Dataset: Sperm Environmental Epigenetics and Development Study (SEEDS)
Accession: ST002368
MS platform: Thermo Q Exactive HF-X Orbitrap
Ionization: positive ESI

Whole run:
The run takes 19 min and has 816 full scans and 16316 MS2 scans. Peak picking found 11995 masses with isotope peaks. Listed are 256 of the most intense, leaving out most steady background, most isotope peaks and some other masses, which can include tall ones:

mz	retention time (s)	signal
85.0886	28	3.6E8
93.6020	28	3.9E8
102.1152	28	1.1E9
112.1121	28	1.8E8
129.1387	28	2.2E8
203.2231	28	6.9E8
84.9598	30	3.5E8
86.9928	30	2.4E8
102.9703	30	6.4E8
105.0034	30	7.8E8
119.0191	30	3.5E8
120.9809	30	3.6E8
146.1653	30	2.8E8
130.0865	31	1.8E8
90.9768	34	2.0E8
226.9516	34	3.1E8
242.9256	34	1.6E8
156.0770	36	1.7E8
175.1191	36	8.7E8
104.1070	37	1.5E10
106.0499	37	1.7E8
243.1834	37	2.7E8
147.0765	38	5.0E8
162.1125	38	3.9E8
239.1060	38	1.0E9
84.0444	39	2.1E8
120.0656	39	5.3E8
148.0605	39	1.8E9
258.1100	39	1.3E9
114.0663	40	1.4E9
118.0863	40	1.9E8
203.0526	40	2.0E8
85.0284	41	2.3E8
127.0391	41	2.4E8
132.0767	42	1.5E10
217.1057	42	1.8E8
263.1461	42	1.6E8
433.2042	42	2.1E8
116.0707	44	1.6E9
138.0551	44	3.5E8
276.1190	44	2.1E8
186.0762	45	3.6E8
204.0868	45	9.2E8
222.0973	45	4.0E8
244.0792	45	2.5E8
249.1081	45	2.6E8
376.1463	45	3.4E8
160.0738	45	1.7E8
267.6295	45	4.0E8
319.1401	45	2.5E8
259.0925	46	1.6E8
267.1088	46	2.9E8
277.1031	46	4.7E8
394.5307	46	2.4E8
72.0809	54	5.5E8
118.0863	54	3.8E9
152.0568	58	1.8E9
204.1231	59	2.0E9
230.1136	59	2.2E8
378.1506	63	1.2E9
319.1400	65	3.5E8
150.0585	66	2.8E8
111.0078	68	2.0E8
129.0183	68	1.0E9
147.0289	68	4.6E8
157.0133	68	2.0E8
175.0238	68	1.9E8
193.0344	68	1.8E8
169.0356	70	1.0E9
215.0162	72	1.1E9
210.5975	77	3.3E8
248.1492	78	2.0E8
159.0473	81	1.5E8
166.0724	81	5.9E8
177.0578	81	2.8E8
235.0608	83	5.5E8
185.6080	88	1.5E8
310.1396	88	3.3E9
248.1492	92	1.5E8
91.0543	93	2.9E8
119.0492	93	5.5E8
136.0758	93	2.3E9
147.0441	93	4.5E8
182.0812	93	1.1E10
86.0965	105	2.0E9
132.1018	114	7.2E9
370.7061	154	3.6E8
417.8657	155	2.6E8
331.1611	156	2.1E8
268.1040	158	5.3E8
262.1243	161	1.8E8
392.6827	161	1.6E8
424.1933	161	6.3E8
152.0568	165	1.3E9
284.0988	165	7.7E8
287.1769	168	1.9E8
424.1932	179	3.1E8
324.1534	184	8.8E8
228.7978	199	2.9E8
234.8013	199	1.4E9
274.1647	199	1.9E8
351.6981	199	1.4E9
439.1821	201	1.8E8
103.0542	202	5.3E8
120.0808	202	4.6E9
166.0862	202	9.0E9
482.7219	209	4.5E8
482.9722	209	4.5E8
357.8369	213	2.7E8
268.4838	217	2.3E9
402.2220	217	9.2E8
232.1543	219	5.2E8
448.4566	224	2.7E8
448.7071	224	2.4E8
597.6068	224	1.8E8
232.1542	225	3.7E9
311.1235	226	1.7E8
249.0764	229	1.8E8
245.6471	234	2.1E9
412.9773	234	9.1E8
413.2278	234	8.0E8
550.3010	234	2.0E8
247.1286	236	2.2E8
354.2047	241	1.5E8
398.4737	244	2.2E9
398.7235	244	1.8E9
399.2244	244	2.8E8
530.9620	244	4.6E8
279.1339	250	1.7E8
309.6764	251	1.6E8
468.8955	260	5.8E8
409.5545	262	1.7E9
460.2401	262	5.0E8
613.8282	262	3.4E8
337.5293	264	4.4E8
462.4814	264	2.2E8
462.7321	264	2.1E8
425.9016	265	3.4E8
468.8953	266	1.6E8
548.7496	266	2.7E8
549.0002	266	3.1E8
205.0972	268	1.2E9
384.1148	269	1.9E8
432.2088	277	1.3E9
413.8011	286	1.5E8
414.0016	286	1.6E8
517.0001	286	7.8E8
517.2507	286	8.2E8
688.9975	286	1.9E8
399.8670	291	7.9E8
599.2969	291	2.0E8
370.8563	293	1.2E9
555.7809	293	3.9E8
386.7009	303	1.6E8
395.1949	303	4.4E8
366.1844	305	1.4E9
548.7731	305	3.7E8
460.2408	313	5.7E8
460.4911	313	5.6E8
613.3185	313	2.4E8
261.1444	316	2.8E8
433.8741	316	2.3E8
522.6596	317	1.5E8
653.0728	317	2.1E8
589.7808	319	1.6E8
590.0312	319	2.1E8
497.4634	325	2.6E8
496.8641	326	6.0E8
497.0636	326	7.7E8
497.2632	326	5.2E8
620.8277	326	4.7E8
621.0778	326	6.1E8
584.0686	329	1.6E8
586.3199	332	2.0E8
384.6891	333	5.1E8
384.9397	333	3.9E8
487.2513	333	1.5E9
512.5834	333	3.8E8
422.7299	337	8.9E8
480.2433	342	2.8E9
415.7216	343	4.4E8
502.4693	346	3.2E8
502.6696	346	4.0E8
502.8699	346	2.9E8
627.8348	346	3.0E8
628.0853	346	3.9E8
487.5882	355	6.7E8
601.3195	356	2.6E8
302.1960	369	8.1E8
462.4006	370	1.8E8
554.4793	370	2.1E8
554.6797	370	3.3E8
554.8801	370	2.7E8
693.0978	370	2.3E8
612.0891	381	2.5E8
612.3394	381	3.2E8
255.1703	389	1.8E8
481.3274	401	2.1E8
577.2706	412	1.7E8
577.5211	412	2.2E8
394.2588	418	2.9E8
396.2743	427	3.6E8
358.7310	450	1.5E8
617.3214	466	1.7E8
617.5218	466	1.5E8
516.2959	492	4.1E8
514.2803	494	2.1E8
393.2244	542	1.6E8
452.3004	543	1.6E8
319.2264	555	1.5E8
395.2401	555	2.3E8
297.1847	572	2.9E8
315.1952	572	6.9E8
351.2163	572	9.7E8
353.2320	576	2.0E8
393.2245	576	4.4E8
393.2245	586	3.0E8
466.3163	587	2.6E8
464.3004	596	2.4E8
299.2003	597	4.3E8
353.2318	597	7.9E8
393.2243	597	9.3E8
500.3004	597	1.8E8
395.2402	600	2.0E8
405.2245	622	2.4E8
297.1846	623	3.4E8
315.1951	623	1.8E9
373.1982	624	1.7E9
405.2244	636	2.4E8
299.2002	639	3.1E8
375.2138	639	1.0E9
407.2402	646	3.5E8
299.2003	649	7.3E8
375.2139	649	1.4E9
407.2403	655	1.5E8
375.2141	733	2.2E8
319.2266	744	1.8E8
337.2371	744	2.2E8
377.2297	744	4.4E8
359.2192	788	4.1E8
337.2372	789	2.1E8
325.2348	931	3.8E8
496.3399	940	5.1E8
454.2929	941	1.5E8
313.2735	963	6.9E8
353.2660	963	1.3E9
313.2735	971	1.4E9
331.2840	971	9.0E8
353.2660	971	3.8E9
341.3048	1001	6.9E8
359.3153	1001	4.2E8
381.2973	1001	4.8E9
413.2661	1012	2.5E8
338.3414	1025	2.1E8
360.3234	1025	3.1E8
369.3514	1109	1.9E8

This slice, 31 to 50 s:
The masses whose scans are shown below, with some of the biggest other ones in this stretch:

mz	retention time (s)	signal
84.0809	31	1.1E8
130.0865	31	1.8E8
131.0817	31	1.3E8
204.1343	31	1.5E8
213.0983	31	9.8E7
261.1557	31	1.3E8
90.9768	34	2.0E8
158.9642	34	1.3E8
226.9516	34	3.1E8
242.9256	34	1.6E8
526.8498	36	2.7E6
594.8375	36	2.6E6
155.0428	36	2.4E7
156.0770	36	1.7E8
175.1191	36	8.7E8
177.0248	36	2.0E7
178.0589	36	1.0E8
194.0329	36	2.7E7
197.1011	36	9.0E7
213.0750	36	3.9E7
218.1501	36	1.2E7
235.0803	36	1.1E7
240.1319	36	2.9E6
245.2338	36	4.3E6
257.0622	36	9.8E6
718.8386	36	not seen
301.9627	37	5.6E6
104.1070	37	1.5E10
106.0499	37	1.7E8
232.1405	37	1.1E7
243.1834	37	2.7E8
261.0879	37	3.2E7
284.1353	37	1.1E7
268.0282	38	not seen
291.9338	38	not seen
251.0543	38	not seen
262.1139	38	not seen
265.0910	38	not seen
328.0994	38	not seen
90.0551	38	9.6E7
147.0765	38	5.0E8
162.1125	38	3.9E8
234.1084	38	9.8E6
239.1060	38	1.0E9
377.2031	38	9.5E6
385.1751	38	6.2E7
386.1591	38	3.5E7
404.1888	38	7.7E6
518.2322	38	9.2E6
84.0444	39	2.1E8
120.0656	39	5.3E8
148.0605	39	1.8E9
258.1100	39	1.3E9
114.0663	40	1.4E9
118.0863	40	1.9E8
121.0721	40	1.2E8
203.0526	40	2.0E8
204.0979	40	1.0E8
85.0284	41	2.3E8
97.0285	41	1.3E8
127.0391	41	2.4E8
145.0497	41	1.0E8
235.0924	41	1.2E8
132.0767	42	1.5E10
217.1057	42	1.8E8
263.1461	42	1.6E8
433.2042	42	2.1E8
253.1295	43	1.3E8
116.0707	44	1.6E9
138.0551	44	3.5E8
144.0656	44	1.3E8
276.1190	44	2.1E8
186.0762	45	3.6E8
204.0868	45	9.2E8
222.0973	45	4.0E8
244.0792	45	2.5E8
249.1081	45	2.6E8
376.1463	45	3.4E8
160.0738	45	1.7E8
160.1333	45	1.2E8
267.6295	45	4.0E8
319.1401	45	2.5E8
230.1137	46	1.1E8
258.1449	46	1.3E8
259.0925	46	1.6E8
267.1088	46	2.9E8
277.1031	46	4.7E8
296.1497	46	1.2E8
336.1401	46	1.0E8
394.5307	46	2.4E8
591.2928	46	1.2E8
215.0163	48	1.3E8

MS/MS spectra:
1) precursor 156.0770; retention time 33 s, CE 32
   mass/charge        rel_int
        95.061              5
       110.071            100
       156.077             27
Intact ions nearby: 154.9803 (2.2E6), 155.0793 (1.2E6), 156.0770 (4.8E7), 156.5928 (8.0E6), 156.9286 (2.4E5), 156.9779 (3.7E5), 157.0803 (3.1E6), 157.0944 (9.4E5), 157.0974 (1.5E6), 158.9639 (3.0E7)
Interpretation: Composition C6H10N3O2+; not identified further. Likely class: Carboxylic acids and derivatives. May be an in-source fragment.
Peak assignments:
  156.077 = precursor
  110.071 = C5H8N3+ (CH2O2 lost)
  95.061 = C5H7N2+ (CH3NO2 lost)

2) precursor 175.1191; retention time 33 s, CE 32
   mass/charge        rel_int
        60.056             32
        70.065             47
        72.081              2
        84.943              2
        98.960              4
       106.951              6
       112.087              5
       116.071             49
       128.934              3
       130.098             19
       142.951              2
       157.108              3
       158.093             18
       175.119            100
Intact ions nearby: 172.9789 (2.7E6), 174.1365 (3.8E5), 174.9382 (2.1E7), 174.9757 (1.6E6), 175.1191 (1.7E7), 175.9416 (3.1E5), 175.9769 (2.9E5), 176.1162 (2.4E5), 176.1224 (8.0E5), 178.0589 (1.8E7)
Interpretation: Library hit: Arginine; C6H14N4O2; [M+H]+; N=C(N)NCCCC(N)C(=O)O. Belongs to Organic acids and derivatives / Carboxylic acids and derivatives.
Peak assignments:
  175.119 = precursor
  158.093 = C6H12N3O2+ (NH3 lost)
  157.108 = C6H13N4O+ (H2O lost)
  130.098 = C5H12N3O+ (CH3NO lost)
  116.071 = C5H10NO2+ from *CCCC(N)C(=O)O
  112.087 = C5H10N3+ (CH5NO2 lost)
  72.081 = C4H10N+
  70.065 = C4H8N+

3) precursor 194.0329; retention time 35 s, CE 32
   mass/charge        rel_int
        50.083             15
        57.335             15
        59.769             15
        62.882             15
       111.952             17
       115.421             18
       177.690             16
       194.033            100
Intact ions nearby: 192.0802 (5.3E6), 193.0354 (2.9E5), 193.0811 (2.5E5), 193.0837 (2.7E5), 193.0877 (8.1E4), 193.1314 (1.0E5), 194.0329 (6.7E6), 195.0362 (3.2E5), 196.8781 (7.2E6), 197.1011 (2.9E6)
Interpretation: Elutes with scan 1, and together they fit one molecule, C6H9N3O2, as [M+H]+ there and [M+K]+ here. So this ion is probably C6H9KN3O2+.

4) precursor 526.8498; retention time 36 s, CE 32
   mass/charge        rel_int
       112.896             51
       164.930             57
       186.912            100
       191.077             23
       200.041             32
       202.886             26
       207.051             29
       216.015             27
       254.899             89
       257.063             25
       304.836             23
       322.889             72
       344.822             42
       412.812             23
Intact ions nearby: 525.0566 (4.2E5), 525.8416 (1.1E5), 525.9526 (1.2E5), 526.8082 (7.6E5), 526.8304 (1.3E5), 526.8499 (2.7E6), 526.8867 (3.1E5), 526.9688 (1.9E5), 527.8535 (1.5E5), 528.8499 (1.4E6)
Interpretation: Likely inorganic or metal-containing ion.

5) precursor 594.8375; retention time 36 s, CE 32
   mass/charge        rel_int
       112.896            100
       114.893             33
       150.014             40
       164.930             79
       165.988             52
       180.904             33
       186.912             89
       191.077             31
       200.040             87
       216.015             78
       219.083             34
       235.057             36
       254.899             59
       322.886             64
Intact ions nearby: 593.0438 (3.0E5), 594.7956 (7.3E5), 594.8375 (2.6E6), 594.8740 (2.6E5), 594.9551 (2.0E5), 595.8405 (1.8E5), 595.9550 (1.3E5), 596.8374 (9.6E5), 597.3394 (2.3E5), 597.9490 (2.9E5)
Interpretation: Likely inorganic or metal-containing ion.

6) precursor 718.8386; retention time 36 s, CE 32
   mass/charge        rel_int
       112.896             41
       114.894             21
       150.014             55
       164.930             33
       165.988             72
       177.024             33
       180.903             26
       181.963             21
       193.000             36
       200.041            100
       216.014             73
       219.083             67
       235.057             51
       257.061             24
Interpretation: Probably not a sample metabolite as such: salt cluster ion, C10H10O20Na10K+. This scan alone may not settle the call.

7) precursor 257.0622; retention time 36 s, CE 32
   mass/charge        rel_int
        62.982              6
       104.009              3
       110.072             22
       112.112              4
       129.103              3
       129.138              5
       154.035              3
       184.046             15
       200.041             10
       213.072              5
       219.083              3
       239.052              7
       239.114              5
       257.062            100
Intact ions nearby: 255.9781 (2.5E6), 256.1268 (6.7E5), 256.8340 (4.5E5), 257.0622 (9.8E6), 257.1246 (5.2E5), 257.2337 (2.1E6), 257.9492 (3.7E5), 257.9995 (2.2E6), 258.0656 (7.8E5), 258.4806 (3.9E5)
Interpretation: Mass differences fit H2O to 239.052, CO2 to 213.072.

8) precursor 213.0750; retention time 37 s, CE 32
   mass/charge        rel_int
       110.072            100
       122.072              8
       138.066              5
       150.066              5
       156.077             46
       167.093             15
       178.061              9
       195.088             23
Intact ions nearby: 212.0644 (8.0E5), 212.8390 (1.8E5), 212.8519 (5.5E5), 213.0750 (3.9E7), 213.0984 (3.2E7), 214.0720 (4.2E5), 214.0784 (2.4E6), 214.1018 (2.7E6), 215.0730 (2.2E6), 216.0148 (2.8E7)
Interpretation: Comes out with scan 2, and the two masses fit one molecule, C6H14N4O2, as [M+H]+ there and [M+K]+ here. Tentatively Arginine, NC(N)=NCCCC(N)C(=O)O (C6H14N4O2, [M+K]+). Likely class: Carboxylic acids and derivatives. This ion alone may not settle the call.
Peak assignments:
  156.077 = C6H10N3O2+
  138.066 = C6H8N3O+
  122.072 = C6H8N3+
  110.072 = C5H8N3+

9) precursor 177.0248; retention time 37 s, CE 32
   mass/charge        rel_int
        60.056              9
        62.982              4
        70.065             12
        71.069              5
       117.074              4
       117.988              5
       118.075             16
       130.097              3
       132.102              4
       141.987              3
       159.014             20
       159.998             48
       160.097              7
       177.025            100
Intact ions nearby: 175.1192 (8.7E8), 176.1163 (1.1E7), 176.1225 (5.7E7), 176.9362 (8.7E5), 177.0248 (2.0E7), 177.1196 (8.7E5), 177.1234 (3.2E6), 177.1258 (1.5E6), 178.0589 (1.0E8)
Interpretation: Mass differences fit NH3 to 159.998, H2O to 159.014.

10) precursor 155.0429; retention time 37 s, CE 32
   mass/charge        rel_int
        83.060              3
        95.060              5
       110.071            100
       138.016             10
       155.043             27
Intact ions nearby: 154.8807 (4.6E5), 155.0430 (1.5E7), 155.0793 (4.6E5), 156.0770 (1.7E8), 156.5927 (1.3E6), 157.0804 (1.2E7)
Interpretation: Composition C4H8N2NaO3+; not identified further. Some main peaks are unassigned, so the spectrum may be mixed.

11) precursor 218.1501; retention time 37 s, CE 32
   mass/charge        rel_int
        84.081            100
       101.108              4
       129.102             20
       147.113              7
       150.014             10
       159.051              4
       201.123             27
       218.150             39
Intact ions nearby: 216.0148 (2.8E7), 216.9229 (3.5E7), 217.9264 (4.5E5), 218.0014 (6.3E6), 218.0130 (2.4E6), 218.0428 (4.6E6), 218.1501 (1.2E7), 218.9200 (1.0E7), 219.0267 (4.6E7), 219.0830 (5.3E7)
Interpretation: Composition C9H20N3O3+; not identified further. Likely class: Carboxylic acids and derivatives.
Peak assignments:
  218.150 = precursor
  201.123 = C9H17N2O3+ (NH3 lost)
  147.113 = C6H15N2O2+ (C3H5NO lost)
  129.102 = C6H13N2O+ (C3H7NO2 lost)
  84.081 = C5H10N+

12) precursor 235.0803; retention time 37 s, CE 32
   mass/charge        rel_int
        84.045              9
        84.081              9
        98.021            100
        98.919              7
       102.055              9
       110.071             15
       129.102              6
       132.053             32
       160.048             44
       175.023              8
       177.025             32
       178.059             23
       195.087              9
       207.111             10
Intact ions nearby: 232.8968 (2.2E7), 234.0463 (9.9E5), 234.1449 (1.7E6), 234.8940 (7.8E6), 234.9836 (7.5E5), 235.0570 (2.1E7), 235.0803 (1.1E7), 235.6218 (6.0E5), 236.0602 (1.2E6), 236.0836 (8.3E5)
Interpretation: Mass differences fit C2H5NO2 to 160.048. Small ions: 110.071 C5H8N3+, 102.055 C4H8NO2+, 84.081 C5H10N+, 84.045 C4H6NO+. The spectrum may be mixed.

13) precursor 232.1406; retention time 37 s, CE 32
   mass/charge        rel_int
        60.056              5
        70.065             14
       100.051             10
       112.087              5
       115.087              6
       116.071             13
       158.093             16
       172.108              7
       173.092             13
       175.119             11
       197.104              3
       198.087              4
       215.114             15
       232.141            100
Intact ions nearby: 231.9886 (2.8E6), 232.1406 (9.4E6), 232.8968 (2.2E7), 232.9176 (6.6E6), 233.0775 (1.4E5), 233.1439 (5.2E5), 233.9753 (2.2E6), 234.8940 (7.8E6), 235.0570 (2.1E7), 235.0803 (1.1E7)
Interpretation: [M+H]+ of C8H17N5O3; a weak lead is Gly-Arg, N=C(N)NCCCC(NC(=O)CN)C(=O)O or something close to it. Likely class: Carboxylic acids and derivatives.
Peak assignments:
  232.141 = precursor
  215.114 = C8H15N4O3+ (NH3 lost)
  197.104 = C8H13N4O2+ (H2O + NH3 lost)
  175.119 = C6H15N4O2+ (C2H3NO lost)
  173.092 = C7H13N2O3+ (CH5N3 lost)
  172.108 = C7H14N3O2+ (CH4N2O lost)
  158.093 = C6H12N3O2+ (C2H6N2O lost)
  116.071 = C5H10NO2+
  115.087 = C5H11N2O+
  112.087 = C5H10N3+
  100.051 = C3H6N3O+
  70.065 = C4H8N+

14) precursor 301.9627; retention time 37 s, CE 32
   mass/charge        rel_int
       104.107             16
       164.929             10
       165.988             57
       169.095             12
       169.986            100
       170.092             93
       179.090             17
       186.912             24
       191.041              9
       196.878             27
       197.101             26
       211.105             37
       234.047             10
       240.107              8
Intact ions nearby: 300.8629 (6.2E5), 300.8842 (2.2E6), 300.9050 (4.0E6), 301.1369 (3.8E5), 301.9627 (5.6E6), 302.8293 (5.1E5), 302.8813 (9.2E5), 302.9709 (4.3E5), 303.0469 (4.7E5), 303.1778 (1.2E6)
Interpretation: Not annotated.

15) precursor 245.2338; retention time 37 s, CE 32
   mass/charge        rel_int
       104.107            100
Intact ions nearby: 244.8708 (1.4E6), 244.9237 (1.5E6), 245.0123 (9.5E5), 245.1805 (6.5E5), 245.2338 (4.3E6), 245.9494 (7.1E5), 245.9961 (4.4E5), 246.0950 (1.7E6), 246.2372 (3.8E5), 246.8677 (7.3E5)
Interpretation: Tentative composition C12H29N4O+. The spectrum may be mixed.
Peak assignments:
  104.107 = C5H14NO+

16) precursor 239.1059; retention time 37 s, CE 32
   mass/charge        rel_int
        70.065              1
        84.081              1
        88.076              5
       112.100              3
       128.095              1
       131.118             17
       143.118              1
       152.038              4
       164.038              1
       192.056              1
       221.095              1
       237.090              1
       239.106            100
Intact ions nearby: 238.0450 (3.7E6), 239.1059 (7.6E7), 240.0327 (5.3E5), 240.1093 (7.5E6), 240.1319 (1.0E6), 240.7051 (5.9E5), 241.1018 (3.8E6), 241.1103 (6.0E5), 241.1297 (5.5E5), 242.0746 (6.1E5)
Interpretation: 4-(2-Hydroxyethyl)-1-piperazineethanesulfonic acid, C8H18N2O4S, [M+H]+, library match (level 2). SMILES O=S(=O)([O-])CCN1CC[NH+](CCO)CC1. Class: Diazinanes.
Peak assignments:
  239.106 = precursor
  221.095 = C8H17N2O3S+ (H2O lost)
  164.038 = C5H10NO3S+ (C3H9NO lost)
  152.038 = C4H10NO3S+ (C4H9NO lost)
  143.118 = C7H15N2O+ (CH4O3S lost)
  131.118 = C6H15N2O+
  88.076 = C4H10NO+
  84.081 = C5H10N+
  70.065 = C4H8N+

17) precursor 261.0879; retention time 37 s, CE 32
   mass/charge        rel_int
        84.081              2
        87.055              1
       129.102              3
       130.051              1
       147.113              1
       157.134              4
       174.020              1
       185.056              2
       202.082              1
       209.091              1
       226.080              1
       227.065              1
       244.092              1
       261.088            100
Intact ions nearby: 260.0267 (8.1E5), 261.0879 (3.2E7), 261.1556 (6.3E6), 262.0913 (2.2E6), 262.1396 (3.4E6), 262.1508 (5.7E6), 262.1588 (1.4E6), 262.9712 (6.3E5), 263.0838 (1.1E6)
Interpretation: Comes out with scan 16, and together they fit one molecule, C8H18N2O4S, as [M+H]+ there and [M+Na]+ here. Likely 4-(2-Hydroxyethyl)-1-piperazineethanesulfonic acid, O=S(=O)(O)CCN1CCN(CCO)CC1 (C8H18N2O4S, [M+Na]+). Likely class: Diazinanes. This scan alone may not settle the call.
Structure candidates for C8H18N2O4S [M+Na]+, most likely first:
  4-(2-Hydroxyethyl)-1-piperazineethanesulfonic acid, O=S(=O)(O)CCN1CCN(CCO)CC1 (89%)
  something else (11%)
Peak assignments:
  261.088 = precursor
  174.020 = C4H9NNaO3S+ (C4H9NO lost)
  157.134 = C8H17N2O+ from *CCN1CCN(CCO)CC1
  147.113 = C6H15N2O2+
  130.051 = C5H8NO3+
  129.102 = C6H13N2O+ from *N1CCN(CCO)CC1
  87.055 = C3H7N2O+
  84.081 = C5H10N+

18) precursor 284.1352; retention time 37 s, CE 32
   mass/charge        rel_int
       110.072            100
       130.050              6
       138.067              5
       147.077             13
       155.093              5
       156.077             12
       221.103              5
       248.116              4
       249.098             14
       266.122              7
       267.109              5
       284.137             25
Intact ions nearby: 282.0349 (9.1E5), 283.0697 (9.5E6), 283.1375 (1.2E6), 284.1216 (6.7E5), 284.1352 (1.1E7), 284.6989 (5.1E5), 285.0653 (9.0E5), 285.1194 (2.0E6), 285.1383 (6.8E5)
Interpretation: Ion C11H18N5O4+, likely [M+H]+ of C11H17N5O4; structure open. Likely class: Carboxylic acids and derivatives.
Structure candidates for C11H17N5O4 [M+H]+, most likely first:
  Histidylglutamine, NC(=O)CCC(NC(=O)C(N)Cc1c[nH]cn1)C(=O)O (45%)
  something else (55%)
Peak assignments:
  284.137 = precursor
  267.109 = C11H15N4O4+ (NH3 lost)
  249.098 = C11H13N4O3+ (H2O + NH3 lost)
  221.103 = C10H13N4O2+ (CH5NO2 lost)
  156.077 = C6H10N3O2+
  155.093 = C6H11N4O+
  147.077 = C5H11N2O3+
  138.067 = C6H8N3O+
  130.050 = C5H8NO3+
  110.072 = C5H8N3+

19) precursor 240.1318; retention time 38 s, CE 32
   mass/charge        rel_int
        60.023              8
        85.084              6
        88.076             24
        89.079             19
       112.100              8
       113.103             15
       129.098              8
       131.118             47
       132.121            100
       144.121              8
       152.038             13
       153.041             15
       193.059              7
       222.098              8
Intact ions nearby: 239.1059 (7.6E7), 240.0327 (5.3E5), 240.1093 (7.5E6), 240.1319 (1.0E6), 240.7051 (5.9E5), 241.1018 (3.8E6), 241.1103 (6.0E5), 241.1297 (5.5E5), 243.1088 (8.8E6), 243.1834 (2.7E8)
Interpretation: Composition C9H19N3NaO3+; not identified further. This ion alone may not settle the call. The spectrum may be mixed.

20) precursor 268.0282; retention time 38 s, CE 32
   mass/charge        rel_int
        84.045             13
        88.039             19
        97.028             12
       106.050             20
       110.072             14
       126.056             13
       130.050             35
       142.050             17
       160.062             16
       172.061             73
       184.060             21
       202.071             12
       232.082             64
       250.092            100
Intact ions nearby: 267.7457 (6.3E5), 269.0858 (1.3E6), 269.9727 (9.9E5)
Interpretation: Small ions: 142.050 C6H8NO3+, 130.050 C5H8NO3+, 106.050 C3H8NO3+, 97.028 C5H5O2+, 88.039 C3H6NO2+, 84.045 C4H6NO+.

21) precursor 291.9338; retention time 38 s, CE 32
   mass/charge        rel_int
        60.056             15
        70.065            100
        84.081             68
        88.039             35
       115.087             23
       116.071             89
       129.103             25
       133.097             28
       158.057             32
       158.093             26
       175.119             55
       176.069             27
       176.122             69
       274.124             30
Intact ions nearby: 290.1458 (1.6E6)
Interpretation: Small ions: 88.039 C3H6NO2+, 84.081 C5H10N+, 70.065 C4H8N+. Commonly read as 84.081 (lysine or pipecolate immonium), 70.065 (proline immonium), though other structures fit.

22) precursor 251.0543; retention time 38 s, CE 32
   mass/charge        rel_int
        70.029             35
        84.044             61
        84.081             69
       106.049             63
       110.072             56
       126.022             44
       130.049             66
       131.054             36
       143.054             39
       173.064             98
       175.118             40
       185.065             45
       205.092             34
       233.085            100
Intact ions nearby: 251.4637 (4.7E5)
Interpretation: Composition C8H12KN4O3+; not identified further. This ion alone may not settle the call.

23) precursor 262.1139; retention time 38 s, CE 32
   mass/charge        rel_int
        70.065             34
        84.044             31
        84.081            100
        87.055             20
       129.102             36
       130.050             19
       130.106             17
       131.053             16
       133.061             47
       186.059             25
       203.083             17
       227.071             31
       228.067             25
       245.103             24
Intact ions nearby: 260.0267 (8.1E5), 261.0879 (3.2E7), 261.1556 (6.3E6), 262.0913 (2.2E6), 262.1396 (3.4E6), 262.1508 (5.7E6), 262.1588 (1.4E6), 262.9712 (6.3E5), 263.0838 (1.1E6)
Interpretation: Small ions: 87.055 C3H7N2O+.

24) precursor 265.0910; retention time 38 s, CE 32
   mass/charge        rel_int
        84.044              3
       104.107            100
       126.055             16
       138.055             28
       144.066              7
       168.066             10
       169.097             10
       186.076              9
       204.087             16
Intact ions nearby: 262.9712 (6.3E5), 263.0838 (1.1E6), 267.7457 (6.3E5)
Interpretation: Composition C9H14N4NaO4+; not identified further. This ion alone may not settle the call.

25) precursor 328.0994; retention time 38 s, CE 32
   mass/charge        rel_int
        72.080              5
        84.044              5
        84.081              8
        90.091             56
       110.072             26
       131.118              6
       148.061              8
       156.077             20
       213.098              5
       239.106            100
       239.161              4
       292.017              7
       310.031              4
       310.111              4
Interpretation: Small ions: 110.072 C5H8N3+, 90.091 C4H12NO+, 84.081 C5H10N+, 84.044 C4H6NO+, 72.080 C4H10N+. Commonly read as 110.072 (histidine immonium), though other structures fit.

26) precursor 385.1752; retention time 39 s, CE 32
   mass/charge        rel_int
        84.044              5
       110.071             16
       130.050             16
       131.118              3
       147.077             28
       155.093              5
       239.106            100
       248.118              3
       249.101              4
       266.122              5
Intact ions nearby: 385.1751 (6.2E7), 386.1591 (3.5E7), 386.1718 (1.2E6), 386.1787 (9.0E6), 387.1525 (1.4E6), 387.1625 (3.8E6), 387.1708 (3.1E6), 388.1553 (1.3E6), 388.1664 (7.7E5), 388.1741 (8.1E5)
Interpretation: Small ions: 155.093 C6H11N4O+, 147.077 C5H11N2O3+, 130.050 C5H8NO3+, 110.071 C5H8N3+, 84.044 C4H6NO+. Commonly read as 110.071 (histidine immonium), though other structures fit. Ranked ion formulas (unconfirmed): C15H26N6O4P+, score 0.14.

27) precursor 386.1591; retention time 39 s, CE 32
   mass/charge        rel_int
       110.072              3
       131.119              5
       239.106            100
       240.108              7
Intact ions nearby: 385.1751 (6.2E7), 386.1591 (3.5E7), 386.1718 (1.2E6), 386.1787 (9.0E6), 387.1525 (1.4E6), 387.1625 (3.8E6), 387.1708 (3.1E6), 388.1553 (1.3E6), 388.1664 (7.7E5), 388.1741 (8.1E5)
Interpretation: Ranked ion formulas (unconfirmed): C13H28N3O8S+, score 0.14.

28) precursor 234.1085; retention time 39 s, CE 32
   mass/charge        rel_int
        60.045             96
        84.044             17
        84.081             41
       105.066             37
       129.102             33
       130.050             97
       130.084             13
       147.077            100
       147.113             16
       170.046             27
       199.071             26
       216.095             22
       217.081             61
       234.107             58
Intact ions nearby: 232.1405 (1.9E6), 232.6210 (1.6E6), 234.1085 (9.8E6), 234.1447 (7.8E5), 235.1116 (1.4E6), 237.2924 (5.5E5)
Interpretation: Mass differences fit NH3 to 217.081, H2O + NH3 to 199.071, C5H7NO3 to 105.066. Small ions: 147.113 C6H15N2O2+, 130.050 C5H8NO3+, 129.102 C6H13N2O+, 105.066 C3H9N2O2+, 84.081 C5H10N+, 84.044 C4H6NO+, 60.045 C2H6NO+. Commonly read as 84.081 (lysine or pipecolate immonium), 84.044 (glutamate or glutamine fragment), though other structures fit.

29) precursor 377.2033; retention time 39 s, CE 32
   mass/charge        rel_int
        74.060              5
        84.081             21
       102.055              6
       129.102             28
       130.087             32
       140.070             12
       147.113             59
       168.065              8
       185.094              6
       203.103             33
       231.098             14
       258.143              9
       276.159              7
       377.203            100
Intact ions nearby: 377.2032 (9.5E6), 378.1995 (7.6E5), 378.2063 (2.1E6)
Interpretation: [M+H]+ of C15H28N4O7; a weak lead is TEK, CC(O)C(N)C(=O)NC(CCC(=O)O)C(=O)NC(CCCCN)C(=O)O or something close to it. Likely class: Polypeptides.
Structure candidates for C15H28N4O7 [M+H]+, most likely first:
  TEK, CC(O)C(N)C(=O)NC(CCC(=O)O)C(=O)NC(CCCCN)C(=O)O (29%)
  something else (71%)
Peak assignments:
  377.203 = precursor
  231.098 = C9H15N2O5+
  203.103 = C8H15N2O4+
  168.065 = C8H10NO3+
  147.113 = C6H15N2O2+
  140.070 = C7H10NO2+
  130.087 = C6H12NO2+
  129.102 = C6H13N2O+
  102.055 = C4H8NO2+
  84.081 = C5H10N+
  74.060 = C3H8NO+

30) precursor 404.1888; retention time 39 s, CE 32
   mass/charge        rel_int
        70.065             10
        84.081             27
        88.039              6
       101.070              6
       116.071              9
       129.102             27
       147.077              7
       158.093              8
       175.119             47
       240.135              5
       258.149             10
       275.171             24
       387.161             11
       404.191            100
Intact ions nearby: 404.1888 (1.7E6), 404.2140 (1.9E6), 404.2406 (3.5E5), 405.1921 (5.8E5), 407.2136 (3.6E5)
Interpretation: [M+H]+ of C14H25N7O7; a weak lead is Asn-Asp-Arg, NC(=O)CC(N)C(=O)NC(CC(=O)O)C(=O)NC(CCCN=C(N)N)C(=O)O or something close to it. Likely class: Polypeptides. This scan alone may not settle the call. The spectrum may be mixed.
Structure candidates for C14H25N7O7 [M+H]+, most likely first:
  Asn-Asp-Arg, NC(=O)CC(N)C(=O)NC(CC(=O)O)C(=O)NC(CCCN=C(N)N)C(=O)O (37%)
  something else (63%)
Peak assignments:
  404.191 = precursor
  387.161 = C14H23N6O7+ (NH3 lost)
  275.171 = C11H23N4O4+
  240.135 = C11H18N3O3+
  175.119 = C6H15N4O2+
  158.093 = C6H12N3O2+
  147.077 = C5H11N2O3+
  129.102 = C6H13N2O+
  116.071 = C5H10NO2+
  101.070 = C4H9N2O+
  88.039 = C3H6NO2+
  84.081 = C5H10N+
  70.065 = C4H8N+

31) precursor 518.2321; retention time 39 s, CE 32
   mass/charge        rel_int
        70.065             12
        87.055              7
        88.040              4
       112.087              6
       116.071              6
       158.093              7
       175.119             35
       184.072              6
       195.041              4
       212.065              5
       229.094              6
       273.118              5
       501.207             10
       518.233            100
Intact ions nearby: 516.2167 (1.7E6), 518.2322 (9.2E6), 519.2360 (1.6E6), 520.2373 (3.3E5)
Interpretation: Tentative composition C18H40N5O8S2+. This ion alone may not settle the call.
Peak assignments:
  518.233 = precursor
  501.207 = C18H37N4O8S2+ (NH3 lost)
  273.118 = C16H19NOS+•
  229.094 = C8H13N4O4+
  195.041 = C8H7N2O4+
  184.072 = C7H10N3O3+
  175.119 = C6H15N4O2+
  158.093 = C6H12N3O2+
  116.071 = C5H10NO2+
  112.087 = C5H10N3+
  88.040 = C3H6NO2+
  87.055 = C3H7N2O+
  70.065 = C4H8N+

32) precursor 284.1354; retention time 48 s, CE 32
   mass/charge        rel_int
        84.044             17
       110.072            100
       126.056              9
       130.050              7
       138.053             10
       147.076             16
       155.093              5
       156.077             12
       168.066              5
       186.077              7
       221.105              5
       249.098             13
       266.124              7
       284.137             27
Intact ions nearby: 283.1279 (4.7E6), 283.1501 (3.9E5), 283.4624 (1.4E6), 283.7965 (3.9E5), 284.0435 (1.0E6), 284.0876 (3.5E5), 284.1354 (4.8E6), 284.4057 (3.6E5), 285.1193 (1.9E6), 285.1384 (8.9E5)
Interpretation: Ion C11H18N5O4+, likely [M+H]+ of C11H17N5O4; structure open. Likely class: Carboxylic acids and derivatives.
Structure candidates for C11H17N5O4 [M+H]+, most likely first:
  Histidylglutamine, NC(=O)CCC(NC(=O)C(N)Cc1c[nH]cn1)C(=O)O (45%)
  something else (55%)
Peak assignments:
  284.137 = precursor
  249.098 = C11H13N4O3+ (H2O + NH3 lost)
  168.066 = C8H10NO3+
  156.077 = C6H10N3O2+
  155.093 = C6H11N4O+
  147.076 = C5H11N2O3+
  138.053 = C5H6N4O+•
  130.050 = C5H8NO3+
  126.056 = C6H8NO2+
  110.072 = C5H8N3+
  84.044 = C4H6NO+

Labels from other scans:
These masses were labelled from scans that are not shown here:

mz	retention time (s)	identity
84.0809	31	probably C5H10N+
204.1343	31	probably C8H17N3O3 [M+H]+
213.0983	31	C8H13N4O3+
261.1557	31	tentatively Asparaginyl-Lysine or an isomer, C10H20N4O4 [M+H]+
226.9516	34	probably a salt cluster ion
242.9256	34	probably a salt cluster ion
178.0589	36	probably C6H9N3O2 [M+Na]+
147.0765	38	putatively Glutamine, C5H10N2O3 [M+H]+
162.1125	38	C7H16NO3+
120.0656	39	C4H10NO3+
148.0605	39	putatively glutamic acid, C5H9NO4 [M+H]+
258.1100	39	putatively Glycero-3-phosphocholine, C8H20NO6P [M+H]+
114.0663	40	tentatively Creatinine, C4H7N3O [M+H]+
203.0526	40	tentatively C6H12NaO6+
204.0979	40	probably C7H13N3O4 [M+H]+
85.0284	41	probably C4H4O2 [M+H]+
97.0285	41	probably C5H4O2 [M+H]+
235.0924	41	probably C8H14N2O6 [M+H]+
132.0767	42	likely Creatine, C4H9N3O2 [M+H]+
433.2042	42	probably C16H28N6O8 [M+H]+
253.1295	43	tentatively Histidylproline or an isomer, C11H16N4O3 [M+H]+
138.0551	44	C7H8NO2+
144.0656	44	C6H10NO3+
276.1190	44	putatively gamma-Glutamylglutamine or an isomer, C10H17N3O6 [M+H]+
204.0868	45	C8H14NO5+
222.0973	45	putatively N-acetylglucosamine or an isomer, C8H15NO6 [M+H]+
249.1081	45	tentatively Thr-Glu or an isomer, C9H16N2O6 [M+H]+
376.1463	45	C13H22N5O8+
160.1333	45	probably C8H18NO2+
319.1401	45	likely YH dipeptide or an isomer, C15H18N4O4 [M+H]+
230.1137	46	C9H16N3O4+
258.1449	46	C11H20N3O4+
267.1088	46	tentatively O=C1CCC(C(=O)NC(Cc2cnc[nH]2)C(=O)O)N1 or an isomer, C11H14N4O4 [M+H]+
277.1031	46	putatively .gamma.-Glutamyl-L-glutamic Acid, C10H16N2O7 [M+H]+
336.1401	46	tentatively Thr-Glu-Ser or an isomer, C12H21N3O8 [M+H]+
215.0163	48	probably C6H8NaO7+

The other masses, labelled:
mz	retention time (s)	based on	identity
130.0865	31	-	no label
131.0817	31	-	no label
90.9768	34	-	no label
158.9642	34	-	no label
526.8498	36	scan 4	probably an inorganic or metal-containing ion
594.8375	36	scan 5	probably an inorganic or metal-containing ion
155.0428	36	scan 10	probably C4H8N2NaO3+ (the spectrum may be mixed)
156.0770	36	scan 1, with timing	probably [M+H]+ of the molecule that gives 178.0589 (C6H9N3O2)
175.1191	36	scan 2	putatively Arginine, C6H14N4O2 [M+H]+
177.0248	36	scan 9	no label
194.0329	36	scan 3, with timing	probably [M+K]+ of the molecule that gives 178.0589 (C6H9N3O2)
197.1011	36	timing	probably [M+Na]+ of the molecule that gives 175.1191 (putatively Arginine)
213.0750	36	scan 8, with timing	probably [M+K]+ of the molecule that gives 175.1191 (putatively Arginine)
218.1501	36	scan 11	C9H20N3O3+
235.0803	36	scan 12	no label
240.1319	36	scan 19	probably C9H19N3NaO3+ (the spectrum may be mixed)
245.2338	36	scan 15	tentatively C12H29N4O+ (the spectrum may be mixed)
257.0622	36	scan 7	no label
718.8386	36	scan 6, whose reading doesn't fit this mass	no label
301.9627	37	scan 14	no label
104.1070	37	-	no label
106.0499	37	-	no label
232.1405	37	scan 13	tentatively Gly-Arg or an isomer, C8H17N5O3 [M+H]+
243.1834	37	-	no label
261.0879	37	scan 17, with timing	probably [M+Na]+ of the molecule that gives 239.1060 (C8H18N2O4S), usually a lab contaminant
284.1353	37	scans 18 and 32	probably C11H17N5O4 [M+H]+
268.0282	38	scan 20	no label
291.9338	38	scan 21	no label
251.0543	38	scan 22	probably C8H12KN4O3+ (not in the survey scan, so doubtful)
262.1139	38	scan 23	no label
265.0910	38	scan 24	probably C9H14N4NaO4+ (not in the survey scan, so doubtful)
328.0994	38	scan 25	no label
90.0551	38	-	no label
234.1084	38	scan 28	no label
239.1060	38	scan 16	putatively 4-(2-Hydroxyethyl)-1-piperazineethanesulfonic acid, C8H18N2O4S [M+H]+, usually a lab contaminant
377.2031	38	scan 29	tentatively TEK or an isomer, C15H28N4O7 [M+H]+
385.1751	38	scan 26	no label
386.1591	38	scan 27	no label
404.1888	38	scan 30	tentatively Asn-Asp-Arg or an isomer, C14H25N7O7 [M+H]+ (the spectrum may be mixed)
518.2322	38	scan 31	tentatively C18H40N5O8S2+
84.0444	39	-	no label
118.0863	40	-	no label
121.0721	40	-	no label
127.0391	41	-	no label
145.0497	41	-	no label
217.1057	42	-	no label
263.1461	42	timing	probably [2M+H]+ of the molecule that gives 132.0767 (likely Creatine)
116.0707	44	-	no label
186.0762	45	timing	probably [M+H-2H2O]+ of the molecule that gives 222.0973 (putatively N-acetylglucosamine or an isomer)
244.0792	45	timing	probably [M+Na]+ of the molecule that gives 222.0973 (putatively N-acetylglucosamine or an isomer)
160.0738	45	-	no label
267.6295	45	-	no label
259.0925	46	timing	probably [M+H-H2O]+ of the molecule that gives 277.1031 (putatively .gamma.-Glutamyl-L-glutamic Acid)
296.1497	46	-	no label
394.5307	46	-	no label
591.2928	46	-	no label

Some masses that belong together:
- At 36 s, 3 masses probably come from one molecule, putatively Arginine (C6H14N4O2): 175.1191 [M+H]+, 197.1011 [M+Na]+ and 213.0750 [M+K]+.
- At 36 s, 3 masses probably come from one molecule, C6H9N3O2: 178.0589 [M+Na]+, 156.0770 [M+H]+ and 194.0329 [M+K]+.
- At 38 s, 2 masses probably come from one molecule, putatively 4-(2-Hydroxyethyl)-1-piperazineethanesulfonic acid (C8H18N2O4S), usually a lab contaminant: 239.1060 [M+H]+ and 261.0879 [M+Na]+.
- At 42 s, 2 masses probably come from one molecule, likely Creatine (C4H9N3O2): 132.0767 [M+H]+ and 263.1461 [2M+H]+.
- At 45 s, 3 masses probably come from one molecule, putatively N-acetylglucosamine or an isomer (C8H15NO6): 222.0973 [M+H]+, 244.0792 [M+Na]+ and 186.0762 [M+H-2H2O]+.
- At 46 s, 2 masses probably come from one molecule, putatively .gamma.-Glutamyl-L-glutamic Acid (C10H16N2O7): 277.1031 [M+H]+ and 259.0925 [M+H-H2O]+.